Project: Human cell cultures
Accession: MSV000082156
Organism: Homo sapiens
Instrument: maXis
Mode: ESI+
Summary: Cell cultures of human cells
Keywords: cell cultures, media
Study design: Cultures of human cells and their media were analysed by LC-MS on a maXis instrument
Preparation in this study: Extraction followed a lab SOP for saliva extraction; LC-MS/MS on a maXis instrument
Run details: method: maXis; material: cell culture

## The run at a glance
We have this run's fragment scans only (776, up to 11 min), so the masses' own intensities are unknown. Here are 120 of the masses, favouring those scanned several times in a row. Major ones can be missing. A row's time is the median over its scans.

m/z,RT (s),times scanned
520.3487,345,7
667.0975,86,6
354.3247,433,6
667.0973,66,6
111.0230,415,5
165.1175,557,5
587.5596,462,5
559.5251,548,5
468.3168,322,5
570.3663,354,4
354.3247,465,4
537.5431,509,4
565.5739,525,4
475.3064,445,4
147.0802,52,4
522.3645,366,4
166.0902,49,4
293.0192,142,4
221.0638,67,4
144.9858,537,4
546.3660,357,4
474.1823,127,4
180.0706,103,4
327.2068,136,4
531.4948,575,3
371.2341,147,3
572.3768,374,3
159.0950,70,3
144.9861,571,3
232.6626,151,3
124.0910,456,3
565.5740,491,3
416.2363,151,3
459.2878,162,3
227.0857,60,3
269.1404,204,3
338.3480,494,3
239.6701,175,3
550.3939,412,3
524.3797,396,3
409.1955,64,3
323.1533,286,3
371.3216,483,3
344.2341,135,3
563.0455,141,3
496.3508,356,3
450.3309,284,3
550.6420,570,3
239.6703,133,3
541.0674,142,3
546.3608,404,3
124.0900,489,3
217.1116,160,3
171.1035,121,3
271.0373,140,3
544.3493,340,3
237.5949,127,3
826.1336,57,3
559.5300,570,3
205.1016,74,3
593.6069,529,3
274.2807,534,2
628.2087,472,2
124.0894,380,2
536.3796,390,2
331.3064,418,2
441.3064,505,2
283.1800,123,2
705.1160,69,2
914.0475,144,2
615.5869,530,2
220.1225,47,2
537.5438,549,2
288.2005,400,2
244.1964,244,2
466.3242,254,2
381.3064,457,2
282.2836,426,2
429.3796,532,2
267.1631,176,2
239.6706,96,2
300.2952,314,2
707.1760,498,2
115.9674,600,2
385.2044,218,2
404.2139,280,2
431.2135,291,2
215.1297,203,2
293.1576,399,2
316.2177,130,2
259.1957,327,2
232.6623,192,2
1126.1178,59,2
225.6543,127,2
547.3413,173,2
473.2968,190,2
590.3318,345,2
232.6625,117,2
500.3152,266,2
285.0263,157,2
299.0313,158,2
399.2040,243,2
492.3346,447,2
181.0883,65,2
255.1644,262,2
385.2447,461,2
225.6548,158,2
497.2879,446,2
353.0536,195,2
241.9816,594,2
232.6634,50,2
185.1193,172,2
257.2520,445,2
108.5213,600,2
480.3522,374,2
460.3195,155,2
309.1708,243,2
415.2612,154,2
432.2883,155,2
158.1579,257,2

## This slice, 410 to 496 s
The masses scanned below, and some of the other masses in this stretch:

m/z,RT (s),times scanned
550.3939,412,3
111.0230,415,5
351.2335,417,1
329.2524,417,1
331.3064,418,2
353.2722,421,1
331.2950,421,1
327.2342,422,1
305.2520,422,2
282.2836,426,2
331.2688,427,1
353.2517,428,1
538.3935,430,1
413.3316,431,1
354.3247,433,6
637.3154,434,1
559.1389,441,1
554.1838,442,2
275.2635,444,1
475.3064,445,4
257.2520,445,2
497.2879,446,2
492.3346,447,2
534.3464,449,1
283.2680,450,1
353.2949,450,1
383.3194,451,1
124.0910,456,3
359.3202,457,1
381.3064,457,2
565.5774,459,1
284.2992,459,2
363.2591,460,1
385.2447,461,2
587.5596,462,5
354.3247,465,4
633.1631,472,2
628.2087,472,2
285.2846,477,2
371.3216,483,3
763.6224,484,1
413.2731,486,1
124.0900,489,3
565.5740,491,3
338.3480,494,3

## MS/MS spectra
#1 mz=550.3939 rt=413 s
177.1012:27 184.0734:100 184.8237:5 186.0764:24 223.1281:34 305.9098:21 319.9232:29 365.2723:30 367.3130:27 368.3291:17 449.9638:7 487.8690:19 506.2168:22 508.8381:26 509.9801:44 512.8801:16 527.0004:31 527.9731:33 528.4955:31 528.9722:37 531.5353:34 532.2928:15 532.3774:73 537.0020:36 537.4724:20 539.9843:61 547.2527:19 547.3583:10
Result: The ion is C28H57NO7P+. A better scan would help confirm this.

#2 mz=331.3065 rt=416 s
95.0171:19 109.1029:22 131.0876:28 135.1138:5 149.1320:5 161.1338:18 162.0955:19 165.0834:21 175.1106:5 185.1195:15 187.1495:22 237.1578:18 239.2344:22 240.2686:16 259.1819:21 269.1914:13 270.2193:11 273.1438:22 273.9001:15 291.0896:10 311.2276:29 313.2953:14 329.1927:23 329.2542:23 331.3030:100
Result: Neutral losses: H2O to 313.2953. Fragments with one fitting formula: 109.1029 C8H13+.

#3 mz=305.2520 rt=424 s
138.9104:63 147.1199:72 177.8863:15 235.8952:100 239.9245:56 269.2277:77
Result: The ion is C20H33O2+. A better scan would help confirm this.

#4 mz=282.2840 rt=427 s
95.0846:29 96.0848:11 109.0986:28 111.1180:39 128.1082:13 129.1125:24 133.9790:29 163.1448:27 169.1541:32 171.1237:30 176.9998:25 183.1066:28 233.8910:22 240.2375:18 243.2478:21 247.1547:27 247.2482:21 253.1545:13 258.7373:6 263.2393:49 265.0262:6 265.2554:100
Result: Ion formula probably C18H36NO+. A better scan would help confirm this.

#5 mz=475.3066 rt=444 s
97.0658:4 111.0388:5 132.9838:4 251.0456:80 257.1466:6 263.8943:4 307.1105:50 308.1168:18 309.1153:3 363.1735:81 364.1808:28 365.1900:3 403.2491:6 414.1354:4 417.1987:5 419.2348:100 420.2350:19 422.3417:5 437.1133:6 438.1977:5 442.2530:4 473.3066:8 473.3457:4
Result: Ion formula probably C28H44O4P+.
Structure candidates for C28H43O4P [M+H]+, most likely first:
  bis(2,4-ditert-butylphenyl) hydrogen phosphate, CC(C)(C)c1ccc(OP(=O)(O)Oc2ccc(C(C)(C)C)cc2C(C)(C)C)c(C(C)(C)C)c1 (0.30)
  something else (0.70)
Peak assignments:
  251.0456: C12H12O4P+
  307.1105: C16H20O4P+
  363.1735: C20H28O4P+
  419.2348: C24H36O4P+ loss of C4H8

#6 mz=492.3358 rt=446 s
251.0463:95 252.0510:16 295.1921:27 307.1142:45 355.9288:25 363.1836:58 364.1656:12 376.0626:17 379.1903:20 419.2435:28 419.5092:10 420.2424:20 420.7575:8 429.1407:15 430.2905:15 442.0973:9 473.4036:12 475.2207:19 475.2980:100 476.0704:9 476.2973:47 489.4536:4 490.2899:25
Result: Formula candidates: C28H46NO6+, score 0.34.

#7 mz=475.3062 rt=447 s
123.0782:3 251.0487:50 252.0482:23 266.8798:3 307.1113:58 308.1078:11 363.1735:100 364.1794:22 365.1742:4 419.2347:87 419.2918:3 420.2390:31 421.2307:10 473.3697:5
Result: Ion formula probably C28H44O4P+.
Structure candidates for C28H43O4P [M+H]+, most likely first:
  bis(2,4-ditert-butylphenyl) hydrogen phosphate, CC(C)(C)c1ccc(OP(=O)(O)Oc2ccc(C(C)(C)C)cc2C(C)(C)C)c(C(C)(C)C)c1 (0.30)
  something else (0.70)
Peak assignments:
  307.1113: C16H20O4P+
  363.1735: C20H28O4P+
  419.2347: C24H36O4P+ loss of C4H8

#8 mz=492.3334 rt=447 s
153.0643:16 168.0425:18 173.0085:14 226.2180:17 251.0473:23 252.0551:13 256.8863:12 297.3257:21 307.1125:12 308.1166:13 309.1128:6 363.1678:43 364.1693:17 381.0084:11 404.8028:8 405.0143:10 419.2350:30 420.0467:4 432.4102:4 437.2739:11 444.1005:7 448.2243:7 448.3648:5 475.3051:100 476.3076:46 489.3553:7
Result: Neutral losses: NH3 to 475.3051. Formula candidates: C23H46N3O8+, score 0.13.

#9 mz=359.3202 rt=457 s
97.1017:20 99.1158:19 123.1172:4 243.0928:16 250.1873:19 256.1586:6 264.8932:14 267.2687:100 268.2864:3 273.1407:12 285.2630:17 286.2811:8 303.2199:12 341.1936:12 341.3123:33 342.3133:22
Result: A weak lead: MG 18:0, C21H42O4, [M+H]+.
Peak assignments:
  97.1017: C7H13+
  99.1158: C7H15+
  123.1172: C9H15+
  267.2687: C18H35O+ loss of C3H8O3

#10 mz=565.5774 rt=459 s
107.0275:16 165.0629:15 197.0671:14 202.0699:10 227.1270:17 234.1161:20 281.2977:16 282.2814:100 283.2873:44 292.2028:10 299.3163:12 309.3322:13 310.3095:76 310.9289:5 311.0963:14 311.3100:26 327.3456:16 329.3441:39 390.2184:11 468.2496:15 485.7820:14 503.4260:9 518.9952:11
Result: [M+H]+ of C36H72N2O2; a weak lead is N-[2-(hexadecanoylamino)ethyl]octadecanamide, CCCCCCCCCCCCCCCCCC(=O)NCCNC(=O)CCCCCCCCCCCCCCC or something close to it. A better scan would help confirm this.
Peak assignments:
  281.2977: C18H37N2+
  282.2814: C18H36NO+
  310.3095: C20H40NO+
  329.3441: C21H45O2+

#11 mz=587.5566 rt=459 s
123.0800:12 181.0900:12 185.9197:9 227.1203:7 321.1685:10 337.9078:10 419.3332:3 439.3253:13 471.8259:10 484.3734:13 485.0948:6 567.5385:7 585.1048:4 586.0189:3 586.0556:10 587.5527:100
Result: Elutes with scan 10, and the two masses fit one molecule, C36H72N2O2, as [M+H]+ there and [M+Na]+ here. So this ion is probably C36H72N2NaO2+.

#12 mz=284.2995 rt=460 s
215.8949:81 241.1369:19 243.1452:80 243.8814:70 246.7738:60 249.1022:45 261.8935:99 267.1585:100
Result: Ion formula probably C18H38NO+. A better scan would help confirm this. Much of the strong signal is not assigned to this ion.

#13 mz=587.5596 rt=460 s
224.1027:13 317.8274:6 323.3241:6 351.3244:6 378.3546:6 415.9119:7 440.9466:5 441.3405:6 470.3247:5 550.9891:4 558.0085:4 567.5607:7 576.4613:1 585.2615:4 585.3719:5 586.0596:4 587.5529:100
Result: Appears at about the same time as scan 10, and the two masses fit one molecule, C36H72N2O2, as [M+H]+ there and [M+Na]+ here. The ion is then C36H72N2NaO2+.

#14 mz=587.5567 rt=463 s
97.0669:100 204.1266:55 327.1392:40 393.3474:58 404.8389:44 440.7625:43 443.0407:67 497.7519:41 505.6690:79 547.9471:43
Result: Appears at about the same time as scan 10, and the two masses fit one molecule, C36H72N2O2, as [M+H]+ there and [M+Na]+ here. That would make the ion C36H72N2NaO2+.

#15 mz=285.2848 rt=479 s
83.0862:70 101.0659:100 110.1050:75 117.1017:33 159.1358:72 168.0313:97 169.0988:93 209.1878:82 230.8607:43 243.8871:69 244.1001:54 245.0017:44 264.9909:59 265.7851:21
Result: Fragments with one fitting formula: 83.0862 C6H11+.

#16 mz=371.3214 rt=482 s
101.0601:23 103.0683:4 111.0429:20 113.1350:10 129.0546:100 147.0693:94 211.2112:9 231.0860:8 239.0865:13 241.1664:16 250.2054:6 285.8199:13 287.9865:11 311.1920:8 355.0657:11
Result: The ion is C22H43O4+. A better scan would help confirm this. Much of the strong signal is not assigned to this ion.

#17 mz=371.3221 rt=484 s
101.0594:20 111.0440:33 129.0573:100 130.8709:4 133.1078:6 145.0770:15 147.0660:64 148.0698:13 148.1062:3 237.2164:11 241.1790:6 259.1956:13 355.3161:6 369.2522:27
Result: The ion is C22H43O4+. A better scan would help confirm this. Much of the strong signal is not assigned to this ion.

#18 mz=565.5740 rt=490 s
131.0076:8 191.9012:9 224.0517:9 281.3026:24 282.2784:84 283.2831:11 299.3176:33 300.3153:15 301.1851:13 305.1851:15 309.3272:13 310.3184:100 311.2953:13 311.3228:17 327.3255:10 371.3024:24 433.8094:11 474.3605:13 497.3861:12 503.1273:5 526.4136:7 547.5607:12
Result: The ion is C36H73N2O2+. A better scan would help confirm this.

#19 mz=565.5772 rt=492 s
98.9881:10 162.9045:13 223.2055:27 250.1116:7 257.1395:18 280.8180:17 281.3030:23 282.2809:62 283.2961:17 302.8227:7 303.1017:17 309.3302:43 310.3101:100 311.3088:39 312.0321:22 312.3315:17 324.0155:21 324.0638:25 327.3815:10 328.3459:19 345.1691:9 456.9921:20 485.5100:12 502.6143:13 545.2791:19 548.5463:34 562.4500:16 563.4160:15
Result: [M+H]+ of C36H72N2O2; a weak lead is N-[2-(hexadecanoylamino)ethyl]octadecanamide, CCCCCCCCCCCCCCCCCC(=O)NCCNC(=O)CCCCCCCCCCCCCCC or something close to it. A better scan would help confirm this.
Peak assignments:
  223.2055: C15H27O+
  282.2809: C18H36NO+
  309.3302: C20H41N2+
  310.3101: C20H40NO+
  311.3088: C19H39N2O+
  548.5463: C36H70NO2+ loss of NH3

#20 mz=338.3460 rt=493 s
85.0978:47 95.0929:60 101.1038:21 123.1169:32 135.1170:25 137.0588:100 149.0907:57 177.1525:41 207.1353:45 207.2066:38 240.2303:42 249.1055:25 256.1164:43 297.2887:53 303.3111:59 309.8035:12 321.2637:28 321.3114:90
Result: Ion formula probably C22H44NO+. A better scan would help confirm this.

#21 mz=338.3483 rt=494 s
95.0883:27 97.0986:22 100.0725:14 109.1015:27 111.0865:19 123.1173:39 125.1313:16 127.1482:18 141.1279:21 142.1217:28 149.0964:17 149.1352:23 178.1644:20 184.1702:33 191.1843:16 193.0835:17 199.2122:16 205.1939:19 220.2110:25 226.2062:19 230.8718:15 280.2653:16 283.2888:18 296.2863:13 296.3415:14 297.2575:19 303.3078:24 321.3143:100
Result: Likely formula C22H43NO ([M+H]+, ion C22H44NO+). A better scan would help confirm this.
Peak assignments:
  109.1015: C8H13+
  123.1173: C9H15+
  125.1313: C9H17+
  127.1482: C9H19+
  141.1279: C9H17O+
  142.1217: C8H16NO+
  184.1702: C11H22NO+
  280.2653: C18H34NO+ loss of C4H10
  303.3078: C22H39+ loss of H2O + NH3
  321.3143: C22H41O+ loss of NH3

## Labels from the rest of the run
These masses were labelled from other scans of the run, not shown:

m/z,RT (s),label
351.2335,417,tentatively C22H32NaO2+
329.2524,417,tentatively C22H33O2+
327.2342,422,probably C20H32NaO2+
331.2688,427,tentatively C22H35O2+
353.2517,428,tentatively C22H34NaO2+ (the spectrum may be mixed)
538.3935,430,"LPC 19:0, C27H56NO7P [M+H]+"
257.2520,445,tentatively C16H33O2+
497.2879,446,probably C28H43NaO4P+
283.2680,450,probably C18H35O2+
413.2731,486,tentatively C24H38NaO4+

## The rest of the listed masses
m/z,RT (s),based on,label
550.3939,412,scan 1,probably C28H57NO7P+
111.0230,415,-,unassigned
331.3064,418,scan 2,unassigned
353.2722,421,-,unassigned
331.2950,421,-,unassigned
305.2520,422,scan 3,probably C20H33O2+
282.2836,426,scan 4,tentatively C18H36NO+
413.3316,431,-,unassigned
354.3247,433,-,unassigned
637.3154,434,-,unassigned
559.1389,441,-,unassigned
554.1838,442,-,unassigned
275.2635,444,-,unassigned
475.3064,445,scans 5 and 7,tentatively C28H44O4P+
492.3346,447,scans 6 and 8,unassigned
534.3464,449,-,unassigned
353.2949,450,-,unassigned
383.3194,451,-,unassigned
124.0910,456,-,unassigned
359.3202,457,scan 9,"tentatively MG 18:0, C21H42O4 [M+H]+"
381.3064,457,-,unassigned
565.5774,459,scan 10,"tentatively N-[2-(hexadecanoylamino)ethyl]octadecanamide or an isomer, C36H72N2O2 [M+H]+, usually a lab contaminant"
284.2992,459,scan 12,tentatively C18H38NO+ (the spectrum may be mixed)
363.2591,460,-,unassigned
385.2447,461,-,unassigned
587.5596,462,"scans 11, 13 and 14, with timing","probably [M+Na]+ of the molecule that gives 565.5774 (tentatively N-[2-(hexadecanoylamino)ethyl]octadecanamide or an isomer), usually a lab contaminant"
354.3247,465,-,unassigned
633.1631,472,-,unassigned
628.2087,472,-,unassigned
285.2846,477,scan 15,unassigned
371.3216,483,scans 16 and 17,probably C22H43O4+ (the spectrum may be mixed)
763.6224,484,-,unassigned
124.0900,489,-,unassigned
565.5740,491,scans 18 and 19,"tentatively N-[2-(hexadecanoylamino)ethyl]octadecanamide or an isomer, C36H72N2O2 [M+H]+, usually a lab contaminant"
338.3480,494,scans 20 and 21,probably C22H43NO [M+H]+

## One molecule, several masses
- At 459 s, 2 masses probably come from one molecule, tentatively N-[2-(hexadecanoylamino)ethyl]octadecanamide or an isomer (C36H72N2O2), usually a lab contaminant: 565.5774 [M+H]+ and 587.5596 [M+Na]+.